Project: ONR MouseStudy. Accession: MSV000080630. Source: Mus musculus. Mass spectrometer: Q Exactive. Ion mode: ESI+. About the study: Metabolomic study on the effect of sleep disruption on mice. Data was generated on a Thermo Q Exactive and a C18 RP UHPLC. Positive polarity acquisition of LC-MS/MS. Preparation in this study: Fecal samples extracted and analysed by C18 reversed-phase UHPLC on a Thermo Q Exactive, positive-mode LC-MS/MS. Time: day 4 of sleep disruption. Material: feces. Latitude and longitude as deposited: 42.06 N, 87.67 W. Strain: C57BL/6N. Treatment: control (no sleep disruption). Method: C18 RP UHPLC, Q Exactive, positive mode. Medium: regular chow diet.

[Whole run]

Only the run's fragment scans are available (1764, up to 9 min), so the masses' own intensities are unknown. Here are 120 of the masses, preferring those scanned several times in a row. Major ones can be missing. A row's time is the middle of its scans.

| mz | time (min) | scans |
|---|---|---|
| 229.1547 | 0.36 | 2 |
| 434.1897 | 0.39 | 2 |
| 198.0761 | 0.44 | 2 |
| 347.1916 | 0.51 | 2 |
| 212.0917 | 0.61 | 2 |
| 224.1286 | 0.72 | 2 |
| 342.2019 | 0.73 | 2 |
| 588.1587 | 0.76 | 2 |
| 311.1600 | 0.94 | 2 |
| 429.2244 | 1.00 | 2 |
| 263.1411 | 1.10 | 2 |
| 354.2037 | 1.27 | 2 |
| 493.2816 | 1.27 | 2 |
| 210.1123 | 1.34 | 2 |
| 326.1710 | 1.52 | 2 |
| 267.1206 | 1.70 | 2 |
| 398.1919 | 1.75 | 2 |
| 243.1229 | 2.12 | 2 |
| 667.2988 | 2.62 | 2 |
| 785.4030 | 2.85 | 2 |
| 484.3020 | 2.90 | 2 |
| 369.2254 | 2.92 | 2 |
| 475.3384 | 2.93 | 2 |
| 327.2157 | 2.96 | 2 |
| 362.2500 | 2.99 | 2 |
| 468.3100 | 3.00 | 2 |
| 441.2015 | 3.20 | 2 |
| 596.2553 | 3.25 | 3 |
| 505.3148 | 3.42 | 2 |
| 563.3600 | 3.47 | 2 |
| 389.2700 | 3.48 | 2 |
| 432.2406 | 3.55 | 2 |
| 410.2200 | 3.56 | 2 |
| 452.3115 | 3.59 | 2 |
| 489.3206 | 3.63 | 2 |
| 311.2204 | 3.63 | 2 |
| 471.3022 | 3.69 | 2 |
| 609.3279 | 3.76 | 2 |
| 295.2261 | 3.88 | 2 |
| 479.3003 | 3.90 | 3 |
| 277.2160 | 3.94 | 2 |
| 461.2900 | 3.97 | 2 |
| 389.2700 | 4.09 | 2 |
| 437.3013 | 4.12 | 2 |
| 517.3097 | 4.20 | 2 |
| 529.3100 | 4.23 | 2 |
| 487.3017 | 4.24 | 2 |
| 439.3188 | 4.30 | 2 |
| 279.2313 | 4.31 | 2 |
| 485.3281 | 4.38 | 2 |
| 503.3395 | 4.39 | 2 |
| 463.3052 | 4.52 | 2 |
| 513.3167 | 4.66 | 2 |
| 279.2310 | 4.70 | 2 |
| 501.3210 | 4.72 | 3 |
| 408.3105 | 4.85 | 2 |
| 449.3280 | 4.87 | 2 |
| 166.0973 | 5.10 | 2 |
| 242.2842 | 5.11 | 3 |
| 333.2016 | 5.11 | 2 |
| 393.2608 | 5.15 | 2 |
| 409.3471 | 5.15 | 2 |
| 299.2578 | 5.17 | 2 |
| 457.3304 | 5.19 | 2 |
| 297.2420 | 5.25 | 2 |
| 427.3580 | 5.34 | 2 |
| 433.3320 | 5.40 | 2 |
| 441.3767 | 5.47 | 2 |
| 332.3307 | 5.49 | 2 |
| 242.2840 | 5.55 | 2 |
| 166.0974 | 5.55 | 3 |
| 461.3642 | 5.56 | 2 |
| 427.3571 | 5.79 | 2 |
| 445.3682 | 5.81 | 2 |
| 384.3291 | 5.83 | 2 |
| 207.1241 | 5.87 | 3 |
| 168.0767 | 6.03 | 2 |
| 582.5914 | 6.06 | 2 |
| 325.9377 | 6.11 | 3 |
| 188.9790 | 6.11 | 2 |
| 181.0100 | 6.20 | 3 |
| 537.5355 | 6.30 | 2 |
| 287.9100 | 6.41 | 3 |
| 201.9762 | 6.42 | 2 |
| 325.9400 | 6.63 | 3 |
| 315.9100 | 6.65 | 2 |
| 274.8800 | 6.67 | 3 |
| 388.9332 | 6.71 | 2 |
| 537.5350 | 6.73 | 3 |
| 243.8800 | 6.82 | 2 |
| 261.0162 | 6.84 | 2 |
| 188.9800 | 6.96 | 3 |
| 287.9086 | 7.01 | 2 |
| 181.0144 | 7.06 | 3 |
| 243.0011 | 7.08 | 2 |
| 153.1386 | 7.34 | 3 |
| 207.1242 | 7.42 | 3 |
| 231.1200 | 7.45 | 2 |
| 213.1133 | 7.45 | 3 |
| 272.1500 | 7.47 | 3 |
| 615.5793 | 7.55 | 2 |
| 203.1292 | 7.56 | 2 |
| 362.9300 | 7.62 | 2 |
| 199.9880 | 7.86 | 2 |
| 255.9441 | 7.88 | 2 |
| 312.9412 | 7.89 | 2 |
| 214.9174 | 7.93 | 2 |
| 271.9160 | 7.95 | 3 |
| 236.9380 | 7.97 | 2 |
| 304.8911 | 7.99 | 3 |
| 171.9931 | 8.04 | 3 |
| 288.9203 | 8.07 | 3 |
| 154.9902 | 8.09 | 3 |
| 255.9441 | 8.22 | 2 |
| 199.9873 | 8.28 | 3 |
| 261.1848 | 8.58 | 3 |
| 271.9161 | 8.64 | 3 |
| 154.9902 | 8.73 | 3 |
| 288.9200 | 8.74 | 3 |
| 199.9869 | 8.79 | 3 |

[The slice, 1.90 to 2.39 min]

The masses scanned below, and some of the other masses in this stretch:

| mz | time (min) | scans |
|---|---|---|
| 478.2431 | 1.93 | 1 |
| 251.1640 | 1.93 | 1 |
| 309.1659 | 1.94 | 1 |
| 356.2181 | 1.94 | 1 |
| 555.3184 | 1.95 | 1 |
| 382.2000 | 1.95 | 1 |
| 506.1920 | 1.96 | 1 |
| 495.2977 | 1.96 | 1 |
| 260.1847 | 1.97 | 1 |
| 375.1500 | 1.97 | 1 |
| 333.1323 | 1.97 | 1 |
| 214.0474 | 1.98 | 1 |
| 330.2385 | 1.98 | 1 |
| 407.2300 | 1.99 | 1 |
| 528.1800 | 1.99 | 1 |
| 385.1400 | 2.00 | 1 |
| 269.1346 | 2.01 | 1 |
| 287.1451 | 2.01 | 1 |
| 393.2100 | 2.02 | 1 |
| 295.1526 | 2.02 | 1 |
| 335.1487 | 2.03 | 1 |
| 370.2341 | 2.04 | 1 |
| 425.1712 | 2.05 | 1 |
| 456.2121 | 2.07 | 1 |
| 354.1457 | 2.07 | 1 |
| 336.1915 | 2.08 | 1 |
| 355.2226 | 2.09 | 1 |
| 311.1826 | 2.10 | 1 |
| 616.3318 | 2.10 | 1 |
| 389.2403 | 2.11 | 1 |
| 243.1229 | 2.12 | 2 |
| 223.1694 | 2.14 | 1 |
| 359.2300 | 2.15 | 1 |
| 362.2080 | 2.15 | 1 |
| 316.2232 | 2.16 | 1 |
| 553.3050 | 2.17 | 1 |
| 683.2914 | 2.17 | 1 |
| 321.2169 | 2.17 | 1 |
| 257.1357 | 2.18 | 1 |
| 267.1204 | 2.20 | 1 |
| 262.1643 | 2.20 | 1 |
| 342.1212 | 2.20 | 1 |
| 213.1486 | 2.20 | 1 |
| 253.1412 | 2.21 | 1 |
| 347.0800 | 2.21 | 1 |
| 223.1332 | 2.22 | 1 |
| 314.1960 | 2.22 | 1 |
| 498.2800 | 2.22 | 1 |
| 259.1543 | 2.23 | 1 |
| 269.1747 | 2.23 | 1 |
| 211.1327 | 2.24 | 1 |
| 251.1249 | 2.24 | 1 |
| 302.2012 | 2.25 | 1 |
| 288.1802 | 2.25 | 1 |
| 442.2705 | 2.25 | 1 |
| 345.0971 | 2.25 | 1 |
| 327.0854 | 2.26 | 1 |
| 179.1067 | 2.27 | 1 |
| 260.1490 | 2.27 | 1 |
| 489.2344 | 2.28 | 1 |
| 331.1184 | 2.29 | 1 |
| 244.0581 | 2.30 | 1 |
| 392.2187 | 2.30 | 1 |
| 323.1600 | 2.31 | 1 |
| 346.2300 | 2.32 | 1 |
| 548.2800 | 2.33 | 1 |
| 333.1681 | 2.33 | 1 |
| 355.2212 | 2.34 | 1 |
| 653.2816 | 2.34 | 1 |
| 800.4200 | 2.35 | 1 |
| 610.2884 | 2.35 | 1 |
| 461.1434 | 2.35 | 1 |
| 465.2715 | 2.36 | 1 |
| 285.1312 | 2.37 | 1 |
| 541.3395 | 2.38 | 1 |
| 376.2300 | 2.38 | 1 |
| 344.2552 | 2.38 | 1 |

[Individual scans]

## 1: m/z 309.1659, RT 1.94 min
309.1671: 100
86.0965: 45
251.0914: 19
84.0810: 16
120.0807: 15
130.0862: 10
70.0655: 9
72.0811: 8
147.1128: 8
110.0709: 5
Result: Losses from the precursor: C6H10O5 to 147.1128. Fragments with one fitting formula: 86.0965 C5H12N+, 84.0810 C5H10N+, 72.0811 C4H10N+, 70.0655 C4H8N+. Possible markers: 86.0965 (leucine or isoleucine immonium), 84.0810 (lysine or pipecolate immonium), 70.0655 (proline immonium).

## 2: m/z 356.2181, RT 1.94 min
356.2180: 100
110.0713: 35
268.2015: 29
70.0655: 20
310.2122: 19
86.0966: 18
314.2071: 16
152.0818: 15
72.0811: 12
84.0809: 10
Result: Best ion formula, uncertain: C17H30N3O5+. Confidence 0.60.
Structure candidates for C17H29N3O5 [M+H]+, most likely first:
- 41% N(alpha)-acetyl-N(tele)-(1,4-dihydroxynonan-3-yl)-histidine, CCCCCC(O)C(CCO)n1cnc(CC(NC(C)=O)C(=O)O)c1
- 59% not listed
Peaks:
- 70.0655 = C4H8N+
- 72.0811 = C4H10N+
- 84.0809 = C5H10N+
- 86.0966 = C5H12N+
- 110.0713 = C5H8N3+
- 152.0818 = C7H10N3O+
- 268.2015 = C14H26N3O2+ (C3H4O3 lost)
- 310.2122 = C16H28N3O3+ (CH2O2 lost)
- 314.2071 = C15H28N3O4+ (C2H2O lost)
- 356.2180 = precursor

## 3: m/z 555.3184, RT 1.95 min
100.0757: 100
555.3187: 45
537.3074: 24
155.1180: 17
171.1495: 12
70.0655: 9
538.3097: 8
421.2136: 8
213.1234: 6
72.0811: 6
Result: Best ion formula, uncertain: C30H43N4O6+. A better scan would help confirm this. Confidence 0.68.
Peaks:
- 70.0655 = C4H8N+
- 72.0811 = C4H10N+
- 100.0757 = C5H10NO+
- 155.1180 = C8H15N2O+
- 171.1495 = C9H19N2O+
- 213.1234 = C10H17N2O3+
- 421.2136 = C25H29N2O4+
- 537.3074 = C30H41N4O5+ (H2O lost)
- 555.3187 = precursor

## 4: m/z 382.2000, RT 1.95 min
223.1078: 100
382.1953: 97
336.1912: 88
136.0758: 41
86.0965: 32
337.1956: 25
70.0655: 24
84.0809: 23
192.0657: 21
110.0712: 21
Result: Tentatively Ser-Tyr-Ile, CCC(C)C(NC(=O)C(Cc1ccc(O)cc1)NC(=O)C(N)CO)C(=O)O or a related isomer (C18H27N3O6, [M+H]+). Confidence 0.51.
Peaks:
- 70.0655 = C4H8N+
- 84.0809 = C5H10N+
- 86.0965 = C5H12N+
- 110.0712 = C5H8N3+
- 136.0758 = C8H10NO+
- 192.0657 = C10H10NO3+
- 223.1078 = C11H15N2O3+
- 336.1912 = C17H26N3O4+ (CH2O2 lost)
- 382.1953 = precursor

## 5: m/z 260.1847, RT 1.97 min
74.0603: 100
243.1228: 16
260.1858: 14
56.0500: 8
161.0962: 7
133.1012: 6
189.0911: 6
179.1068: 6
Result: Best ion formula, uncertain: C13H26NO4+. Confidence 0.74.
Peaks:
- 56.0500 = C3H6N+
- 74.0603 = C3H8NO+
- 133.1012 = C10H13+
- 161.0962 = C11H13O+
- 179.1068 = C11H15O2+
- 260.1858 = precursor

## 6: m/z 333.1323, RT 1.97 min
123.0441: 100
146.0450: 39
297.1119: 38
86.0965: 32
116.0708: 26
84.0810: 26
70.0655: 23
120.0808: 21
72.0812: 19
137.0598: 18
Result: Losses from the precursor: 2 H2O to 297.1119. Fragments with one fitting formula: 120.0808 C8H10N+, 116.0708 C5H10NO2+, 86.0965 C5H12N+, 84.0810 C5H10N+, 72.0812 C4H10N+, 70.0655 C4H8N+. Possible markers: 120.0808 (phenylalanine immonium), 86.0965 (leucine or isoleucine immonium), 84.0810 (lysine or pipecolate immonium).

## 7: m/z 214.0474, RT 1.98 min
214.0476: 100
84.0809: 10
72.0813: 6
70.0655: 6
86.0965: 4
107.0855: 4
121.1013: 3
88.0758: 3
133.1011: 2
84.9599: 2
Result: Best ion formula, uncertain: C10H9NNaO3+. A better scan would help confirm this.

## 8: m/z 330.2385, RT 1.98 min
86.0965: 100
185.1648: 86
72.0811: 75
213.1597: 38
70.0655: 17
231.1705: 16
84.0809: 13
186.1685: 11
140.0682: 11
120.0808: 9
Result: C16H32N3O4+; most likely C16H31N3O4 as [M+H]+. No structure assigned. Confidence 0.99.
Structure candidates for C16H31N3O4 [M+H]+, most likely first:
- 11% Leu-Val-Val, CC(C)CC(N)C(=O)NC(C(=O)NC(C(=O)O)C(C)C)C(C)C
- 5% Ile-Val-Val, CCC(C)C(N)C(=O)NC(C(=O)NC(C(=O)O)C(C)C)C(C)C
- 5% Val-Ile-Val, CCC(C)C(NC(=O)C(N)C(C)C)C(=O)NC(C(=O)O)C(C)C
- 3% Val-Leu-Val, CC(C)CC(NC(=O)C(N)C(C)C)C(=O)NC(C(=O)O)C(C)C
- 76% not listed
Peaks:
- 70.0655 = C4H8N+
- 72.0811 = C4H10N+
- 84.0809 = C5H10N+
- 86.0965 = C5H12N+
- 120.0808 = C8H10N+
- 185.1648 = C10H21N2O+
- 213.1597 = C11H21N2O2+
- 231.1705 = C11H23N2O3+ (C5H9NO lost)

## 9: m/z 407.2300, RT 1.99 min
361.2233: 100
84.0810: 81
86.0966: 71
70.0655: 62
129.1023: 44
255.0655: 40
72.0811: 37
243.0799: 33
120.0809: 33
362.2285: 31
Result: Best ion formula, uncertain: C20H31N4O5+. This ion alone may not settle the call. Confidence 0.54.
Peaks:
- 70.0655 = C4H8N+
- 72.0811 = C4H10N+
- 84.0810 = C5H10N+
- 86.0966 = C5H12N+
- 120.0809 = C8H10N+
- 129.1023 = C6H13N2O+
- 361.2233 = C19H29N4O3+ (CH2O2 lost)

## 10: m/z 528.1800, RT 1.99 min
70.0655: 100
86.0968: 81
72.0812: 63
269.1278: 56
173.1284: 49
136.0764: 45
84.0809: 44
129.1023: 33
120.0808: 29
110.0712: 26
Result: Fragments with one fitting formula: 120.0808 C8H10N+, 86.0968 C5H12N+, 84.0809 C5H10N+, 72.0812 C4H10N+, 70.0655 C4H8N+. Possible markers: 120.0808 (phenylalanine immonium), 86.0968 (leucine or isoleucine immonium), 84.0809 (lysine or pipecolate immonium).

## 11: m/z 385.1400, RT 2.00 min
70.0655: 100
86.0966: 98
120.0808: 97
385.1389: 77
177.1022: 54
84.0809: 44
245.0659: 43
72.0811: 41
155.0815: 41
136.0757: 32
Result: Fragments with one fitting formula: 120.0808 C8H10N+, 86.0966 C5H12N+, 84.0809 C5H10N+, 72.0811 C4H10N+, 70.0655 C4H8N+. Possible markers: 120.0808 (phenylalanine immonium), 86.0966 (leucine or isoleucine immonium), 84.0809 (lysine or pipecolate immonium).

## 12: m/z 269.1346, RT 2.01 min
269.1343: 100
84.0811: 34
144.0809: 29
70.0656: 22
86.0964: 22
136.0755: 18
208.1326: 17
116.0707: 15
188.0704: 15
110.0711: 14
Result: Fragments with one fitting formula: 116.0707 C5H10NO2+, 70.0656 C4H8N+. Possible markers: 70.0656 (proline immonium).

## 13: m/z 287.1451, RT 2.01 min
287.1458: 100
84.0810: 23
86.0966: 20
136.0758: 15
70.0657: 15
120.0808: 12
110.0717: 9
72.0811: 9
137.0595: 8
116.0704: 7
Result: Fragments with one fitting formula: 86.0966 C5H12N+, 84.0810 C5H10N+, 72.0811 C4H10N+, 70.0657 C4H8N+. Possible markers: 86.0966 (leucine or isoleucine immonium), 84.0810 (lysine or pipecolate immonium), 70.0657 (proline immonium).

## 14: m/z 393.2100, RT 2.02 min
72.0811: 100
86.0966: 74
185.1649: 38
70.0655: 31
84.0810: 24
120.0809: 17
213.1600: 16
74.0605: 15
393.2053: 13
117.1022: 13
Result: Fragments with one fitting formula: 120.0809 C8H10N+, 117.1022 C5H13N2O+, 86.0966 C5H12N+, 84.0810 C5H10N+, 74.0605 C3H8NO+, 72.0811 C4H10N+, 70.0655 C4H8N+. Possible markers: 120.0809 (phenylalanine immonium), 86.0966 (leucine or isoleucine immonium), 84.0810 (lysine or pipecolate immonium).

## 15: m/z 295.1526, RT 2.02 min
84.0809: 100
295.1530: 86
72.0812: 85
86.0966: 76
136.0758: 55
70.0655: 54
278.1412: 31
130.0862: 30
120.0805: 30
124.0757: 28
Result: Fragments with one fitting formula: 120.0805 C8H10N+, 86.0966 C5H12N+, 84.0809 C5H10N+, 72.0812 C4H10N+, 70.0655 C4H8N+. Possible markers: 120.0805 (phenylalanine immonium), 86.0966 (leucine or isoleucine immonium), 84.0809 (lysine or pipecolate immonium).

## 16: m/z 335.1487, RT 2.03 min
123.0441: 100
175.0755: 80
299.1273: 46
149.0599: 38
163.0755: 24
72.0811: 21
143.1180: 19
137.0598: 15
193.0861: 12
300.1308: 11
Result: Losses from the precursor: 2 H2O to 299.1273. Fragments with one fitting formula: 72.0811 C4H10N+.

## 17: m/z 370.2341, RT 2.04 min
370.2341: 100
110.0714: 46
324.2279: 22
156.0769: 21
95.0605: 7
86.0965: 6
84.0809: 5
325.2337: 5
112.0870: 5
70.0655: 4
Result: Best ion formula, uncertain: C18H32N3O5+. Confidence 0.84. Likely class: Carboxylic acids and derivatives.
Peaks:
- 70.0655 = C4H8N+
- 84.0809 = C5H10N+
- 86.0965 = C5H12N+
- 95.0605 = C5H7N2+
- 110.0714 = C5H8N3+
- 112.0870 = C5H10N3+
- 156.0769 = C6H10N3O2+
- 324.2279 = C17H30N3O3+ (CH2O2 lost)
- 370.2341 = precursor

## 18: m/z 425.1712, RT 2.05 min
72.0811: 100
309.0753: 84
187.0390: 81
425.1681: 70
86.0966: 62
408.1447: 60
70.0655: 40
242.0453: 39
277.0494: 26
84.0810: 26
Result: Best ion formula, uncertain: C23H25N2O6+. This ion alone may not settle the call. Confidence 0.71.
Peaks:
- 70.0655 = C4H8N+
- 72.0811 = C4H10N+
- 84.0810 = C5H10N+
- 86.0966 = C5H12N+
- 187.0390 = C11H7O3+
- 242.0453 = C13H8NO4+
- 277.0494 = C17H9O4+
- 309.0753 = C18H13O5+
- 408.1447 = C23H22NO6+ (NH3 lost)
- 425.1681 = precursor

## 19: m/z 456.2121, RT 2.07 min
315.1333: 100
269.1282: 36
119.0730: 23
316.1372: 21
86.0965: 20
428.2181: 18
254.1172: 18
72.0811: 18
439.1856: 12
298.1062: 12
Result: Tentatively Renieramide, CC(C)CC1NC(=O)C(N)Cc2ccc(O)c(c2)Oc2ccc(cc2)CC(C(=O)O)NC1=O or a related isomer (C24H29N3O6, [M+H]+). Confidence 0.52. Likely class: Carboxylic acids and derivatives.
Structure candidates for C24H29N3O6 [M+H]+, most likely first:
- 41% Renieramide, CC(C)CC1NC(=O)C(N)Cc2ccc(O)c(c2)Oc2ccc(cc2)CC(C(=O)O)NC1=O
- 3% CCC(C)C1NC(=O)C(N)Cc2ccc(O)c(c2)Oc2ccc(cc2)CC(C(=O)O)NC1=O (in silico)
- 56% not listed
Peaks:
- 72.0811 = C4H10N+
- 86.0965 = C5H12N+
- 254.1172 = C16H16NO2+
- 269.1282 = C16H17N2O2+
- 298.1062 = C17H16NO4+
- 315.1333 = C17H19N2O4+
- 428.2181 = C23H30N3O5+ (CO lost)
- 439.1856 = C24H27N2O6+ (NH3 lost)

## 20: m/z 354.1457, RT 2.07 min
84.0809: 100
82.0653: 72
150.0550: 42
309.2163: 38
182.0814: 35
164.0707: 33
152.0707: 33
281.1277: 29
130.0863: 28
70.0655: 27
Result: [M+H]+ of C19H19N3O4; best candidate, uncertain: Cc1ncc(CO)c(C2NC(C(=O)O)Cc3c2[nH]c2ccccc32)c1O. Confidence 0.52.
Structure candidates for C19H19N3O4 [M+H]+, most likely first:
- 52% Cc1ncc(CO)c(C2NC(C(=O)O)Cc3c2[nH]c2ccccc32)c1O
- 48% not listed
Peaks:
- 70.0655 = C4H8N+
- 82.0653 = C5H8N+
- 84.0809 = C5H10N+
- 130.0863 = C6H12NO2+
- 150.0550 = C8H8NO2+
- 152.0707 = C8H10NO2+
- 164.0707 = C9H10NO2+
- 182.0814 = C9H12NO3+
- 281.1277 = C17H17N2O2+ (C2H3NO2 lost)

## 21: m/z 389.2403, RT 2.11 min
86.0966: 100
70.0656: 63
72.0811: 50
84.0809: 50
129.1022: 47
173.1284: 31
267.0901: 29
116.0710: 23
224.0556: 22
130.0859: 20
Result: C17H33N4O6+; most likely C17H32N4O6 as [M+H]+. No structure assigned. Confidence 0.92. Likely class: Polypeptides.
Peaks:
- 70.0656 = C4H8N+
- 72.0811 = C4H10N+
- 84.0809 = C5H10N+
- 86.0966 = C5H12N+
- 116.0710 = C5H10NO2+
- 129.1022 = C6H13N2O+
- 130.0859 = C6H12NO2+
- 173.1284 = C8H17N2O2+

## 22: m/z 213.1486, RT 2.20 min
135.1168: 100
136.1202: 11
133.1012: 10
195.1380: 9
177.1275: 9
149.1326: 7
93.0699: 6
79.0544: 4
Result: Composition C12H21O3+; not identified further. Confidence 1.00.
Peaks:
- 79.0544 = C6H7+
- 93.0699 = C7H9+
- 133.1012 = C10H13+
- 135.1168 = C10H15+ (C2H6O3 lost)
- 149.1326 = C11H17+ (CH2O2 + H2O lost)
- 177.1275 = C12H17O+ (2 H2O lost)
- 195.1380 = C12H19O2+ (H2O lost)

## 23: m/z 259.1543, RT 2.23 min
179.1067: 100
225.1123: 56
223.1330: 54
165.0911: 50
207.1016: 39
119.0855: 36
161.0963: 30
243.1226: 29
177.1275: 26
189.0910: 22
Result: C13H23O5+; most likely C13H22O5 as [M+H]+. No structure assigned. Confidence 0.83.
Peaks:
- 119.0855 = C9H11+
- 161.0963 = C11H13O+
- 165.0911 = C10H13O2+
- 177.1275 = C12H17O+
- 179.1067 = C11H15O2+
- 189.0910 = C12H13O2+
- 207.1016 = C12H15O3+
- 223.1330 = C13H19O3+ (2 H2O lost)
- 225.1123 = C12H17O4+
- 243.1226 = C12H19O5+ (CH4 lost)

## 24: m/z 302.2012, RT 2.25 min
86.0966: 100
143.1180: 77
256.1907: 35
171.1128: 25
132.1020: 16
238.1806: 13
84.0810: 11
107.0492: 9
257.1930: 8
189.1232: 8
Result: Fragments with one fitting formula: 86.0966 C5H12N+, 84.0810 C5H10N+. Possible markers: 86.0966 (leucine or isoleucine immonium).

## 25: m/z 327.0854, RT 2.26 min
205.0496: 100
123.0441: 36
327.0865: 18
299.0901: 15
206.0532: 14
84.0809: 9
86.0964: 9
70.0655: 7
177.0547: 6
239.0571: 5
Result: Composition C18H15O6+; not identified further. Confidence 0.99.
Peaks:
- 123.0441 = C7H7O2+
- 177.0547 = C10H9O3+
- 205.0496 = C11H9O4+
- 239.0571 = C11H11O6+ (C7H4 lost)
- 299.0901 = C17H15O5+ (CO lost)
- 327.0865 = precursor

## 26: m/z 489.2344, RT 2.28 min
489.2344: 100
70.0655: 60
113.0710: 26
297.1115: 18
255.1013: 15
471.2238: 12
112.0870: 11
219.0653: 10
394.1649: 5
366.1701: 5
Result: Best ion formula, uncertain: C24H33N4O7+. A better scan would help confirm this. Confidence 0.66.
Peaks:
- 70.0655 = C4H8N+
- 112.0870 = C5H10N3+
- 113.0710 = C5H9N2O+
- 255.1013 = C16H15O3+
- 297.1115 = C18H17O4+
- 366.1701 = C22H24NO4+
- 394.1649 = C23H24NO5+
- 471.2238 = C24H31N4O6+ (H2O lost)
- 489.2344 = precursor

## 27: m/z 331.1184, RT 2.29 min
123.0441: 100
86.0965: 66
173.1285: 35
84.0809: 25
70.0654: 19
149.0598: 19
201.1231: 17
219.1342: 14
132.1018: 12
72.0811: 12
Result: Candidate ion formulas, none certain: C10H25N2O6P2+, score 0.10. Fragments with one fitting formula: 86.0965 C5H12N+, 84.0809 C5H10N+, 72.0811 C4H10N+, 70.0654 C4H8N+. Possible markers: 86.0965 (leucine or isoleucine immonium), 84.0809 (lysine or pipecolate immonium), 70.0654 (proline immonium).

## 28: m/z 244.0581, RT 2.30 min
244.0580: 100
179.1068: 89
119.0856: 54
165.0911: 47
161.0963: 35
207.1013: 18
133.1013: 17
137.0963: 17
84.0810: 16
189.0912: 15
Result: Best ion formula, uncertain: C11H11NNaO4+. This ion alone may not settle the call. Much of the strong signal is not assigned to this ion.

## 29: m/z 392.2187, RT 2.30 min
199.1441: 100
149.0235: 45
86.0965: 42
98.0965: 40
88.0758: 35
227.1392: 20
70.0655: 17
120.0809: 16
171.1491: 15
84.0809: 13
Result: Best ion formula, uncertain: C20H30N3O5+. Confidence 0.62.
Peaks:
- 70.0655 = C4H8N+
- 84.0809 = C5H10N+
- 86.0965 = C5H12N+
- 88.0758 = C4H10NO+
- 98.0965 = C6H12N+
- 120.0809 = C8H10N+
- 149.0235 = C8H5O3+
- 171.1491 = C9H19N2O+
- 199.1441 = C10H19N2O2+
- 227.1392 = C11H19N2O3+

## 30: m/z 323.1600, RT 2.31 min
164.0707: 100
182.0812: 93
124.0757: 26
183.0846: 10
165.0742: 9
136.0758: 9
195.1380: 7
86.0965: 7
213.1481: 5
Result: Best ion formula, uncertain: C16H23N2O5+. Confidence 0.51.
Peaks:
- 86.0965 = C5H12N+
- 124.0757 = C7H10NO+
- 136.0758 = C8H10NO+
- 164.0707 = C9H10NO2+
- 182.0812 = C9H12NO3+
- 195.1380 = C12H19O2+
- 213.1481 = C12H21O3+

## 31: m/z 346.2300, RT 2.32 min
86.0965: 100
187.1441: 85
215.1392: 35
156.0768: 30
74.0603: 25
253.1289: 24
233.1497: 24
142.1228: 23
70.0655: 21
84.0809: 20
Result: Fragments with one fitting formula: 86.0965 C5H12N+, 84.0809 C5H10N+, 74.0603 C3H8NO+, 70.0655 C4H8N+. Possible markers: 86.0965 (leucine or isoleucine immonium), 84.0809 (lysine or pipecolate immonium), 70.0655 (proline immonium).

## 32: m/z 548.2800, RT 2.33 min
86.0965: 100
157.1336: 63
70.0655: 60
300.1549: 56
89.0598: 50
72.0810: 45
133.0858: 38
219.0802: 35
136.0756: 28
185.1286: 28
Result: Fragments with one fitting formula: 89.0598 C4H9O2+, 86.0965 C5H12N+, 72.0810 C4H10N+, 70.0655 C4H8N+. Possible markers: 89.0598 (polyethylene glycol unit), 86.0965 (leucine or isoleucine immonium), 70.0655 (proline immonium).

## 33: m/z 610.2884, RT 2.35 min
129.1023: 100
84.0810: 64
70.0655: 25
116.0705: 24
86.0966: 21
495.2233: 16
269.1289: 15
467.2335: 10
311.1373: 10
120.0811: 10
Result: C31H40N5O8+; most likely C31H39N5O8 as [M+H]+. No structure assigned. Confidence 0.97.
Peaks:
- 70.0655 = C4H8N+
- 84.0810 = C5H10N+
- 86.0966 = C5H12N+
- 116.0705 = C5H10NO2+
- 120.0811 = C8H10N+
- 129.1023 = C6H13N2O+
- 269.1289 = C16H17N2O2+
- 467.2335 = C30H31N2O3+
- 495.2233 = C26H31N4O6+

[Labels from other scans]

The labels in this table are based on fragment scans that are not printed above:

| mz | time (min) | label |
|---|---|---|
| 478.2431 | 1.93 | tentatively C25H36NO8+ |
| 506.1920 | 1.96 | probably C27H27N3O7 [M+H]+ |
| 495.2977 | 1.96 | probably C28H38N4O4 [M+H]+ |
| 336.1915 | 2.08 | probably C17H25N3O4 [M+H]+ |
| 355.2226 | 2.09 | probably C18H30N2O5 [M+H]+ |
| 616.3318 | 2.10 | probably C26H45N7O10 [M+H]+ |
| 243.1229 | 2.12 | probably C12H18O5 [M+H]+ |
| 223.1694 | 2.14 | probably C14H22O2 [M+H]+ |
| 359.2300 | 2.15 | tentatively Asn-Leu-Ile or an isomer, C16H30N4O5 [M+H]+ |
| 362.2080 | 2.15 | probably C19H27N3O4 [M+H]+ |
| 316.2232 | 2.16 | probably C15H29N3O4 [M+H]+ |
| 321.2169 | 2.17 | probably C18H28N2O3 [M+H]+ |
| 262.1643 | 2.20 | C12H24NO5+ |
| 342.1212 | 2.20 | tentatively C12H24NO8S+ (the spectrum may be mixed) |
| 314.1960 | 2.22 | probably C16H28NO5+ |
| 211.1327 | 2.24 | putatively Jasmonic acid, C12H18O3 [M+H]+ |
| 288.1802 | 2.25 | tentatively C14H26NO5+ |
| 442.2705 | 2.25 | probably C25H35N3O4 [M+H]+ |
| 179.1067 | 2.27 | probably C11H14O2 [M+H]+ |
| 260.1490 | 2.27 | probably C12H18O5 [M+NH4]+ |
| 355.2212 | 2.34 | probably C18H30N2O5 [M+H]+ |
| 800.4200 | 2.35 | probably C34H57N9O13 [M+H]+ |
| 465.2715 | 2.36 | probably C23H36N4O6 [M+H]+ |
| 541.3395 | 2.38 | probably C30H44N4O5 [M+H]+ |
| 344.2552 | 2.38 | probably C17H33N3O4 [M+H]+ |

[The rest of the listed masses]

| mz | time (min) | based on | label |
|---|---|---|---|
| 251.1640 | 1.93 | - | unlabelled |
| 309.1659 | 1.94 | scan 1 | unlabelled |
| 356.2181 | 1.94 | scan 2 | tentatively C17H30N3O5+ |
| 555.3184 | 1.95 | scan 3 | tentatively C30H43N4O6+ |
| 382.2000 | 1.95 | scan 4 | tentatively Ser-Tyr-Ile or an isomer, C18H27N3O6 [M+H]+ |
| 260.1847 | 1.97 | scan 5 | tentatively C13H26NO4+ |
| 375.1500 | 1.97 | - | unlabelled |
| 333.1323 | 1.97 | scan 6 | unlabelled |
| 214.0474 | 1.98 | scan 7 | tentatively C10H9NNaO3+ |
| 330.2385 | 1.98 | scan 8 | probably C16H31N3O4 [M+H]+ |
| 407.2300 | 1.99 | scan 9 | tentatively C20H31N4O5+ |
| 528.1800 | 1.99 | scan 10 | unlabelled |
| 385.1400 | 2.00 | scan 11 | unlabelled |
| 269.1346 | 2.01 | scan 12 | unlabelled |
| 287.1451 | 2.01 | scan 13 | unlabelled |
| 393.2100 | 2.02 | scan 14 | unlabelled |
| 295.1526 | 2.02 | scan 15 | unlabelled |
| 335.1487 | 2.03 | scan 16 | unlabelled |
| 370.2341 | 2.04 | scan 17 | tentatively C18H32N3O5+ |
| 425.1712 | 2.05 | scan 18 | tentatively C23H25N2O6+ |
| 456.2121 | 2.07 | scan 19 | tentatively Renieramide or an isomer, C24H29N3O6 [M+H]+ |
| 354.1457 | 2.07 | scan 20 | tentatively Cc1ncc(CO)c(C2NC(C(=O)O)Cc3c2[nH]c2ccccc32)c1O, C19H19N3O4 [M+H]+ |
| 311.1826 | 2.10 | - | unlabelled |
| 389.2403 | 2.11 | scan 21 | probably C17H32N4O6 [M+H]+ |
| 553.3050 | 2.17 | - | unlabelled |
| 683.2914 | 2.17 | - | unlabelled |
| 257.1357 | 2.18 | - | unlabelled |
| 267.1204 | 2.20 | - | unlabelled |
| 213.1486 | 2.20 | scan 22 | C12H21O3+ |
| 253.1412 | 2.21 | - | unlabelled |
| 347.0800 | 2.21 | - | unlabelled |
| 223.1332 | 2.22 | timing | probably [M+H-2H2O]+ of the molecule that gives 259.1543 (C13H22O5) |
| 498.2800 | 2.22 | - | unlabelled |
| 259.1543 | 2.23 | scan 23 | probably C13H22O5 [M+H]+ |
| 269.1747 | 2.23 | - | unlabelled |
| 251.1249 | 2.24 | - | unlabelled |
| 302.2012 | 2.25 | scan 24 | unlabelled |
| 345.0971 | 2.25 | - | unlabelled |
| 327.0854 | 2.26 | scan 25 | C18H15O6+ |
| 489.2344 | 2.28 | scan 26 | tentatively C24H33N4O7+ |
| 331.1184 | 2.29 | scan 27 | unlabelled |
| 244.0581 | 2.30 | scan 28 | tentatively C11H11NNaO4+ (the spectrum may be mixed) |
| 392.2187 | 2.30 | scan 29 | tentatively C20H30N3O5+ |
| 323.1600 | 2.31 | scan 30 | tentatively C16H23N2O5+ |
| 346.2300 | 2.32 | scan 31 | unlabelled |
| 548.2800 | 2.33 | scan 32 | unlabelled |
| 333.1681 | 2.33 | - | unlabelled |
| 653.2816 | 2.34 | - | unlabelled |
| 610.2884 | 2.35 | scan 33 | probably C31H39N5O8 [M+H]+ |
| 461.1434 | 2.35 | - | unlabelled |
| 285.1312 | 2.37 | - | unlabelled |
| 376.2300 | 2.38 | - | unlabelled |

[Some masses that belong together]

- At 2.23 min, 2 masses probably come from one molecule, C13H22O5: 259.1543 [M+H]+ and 223.1332 [M+H-2H2O]+.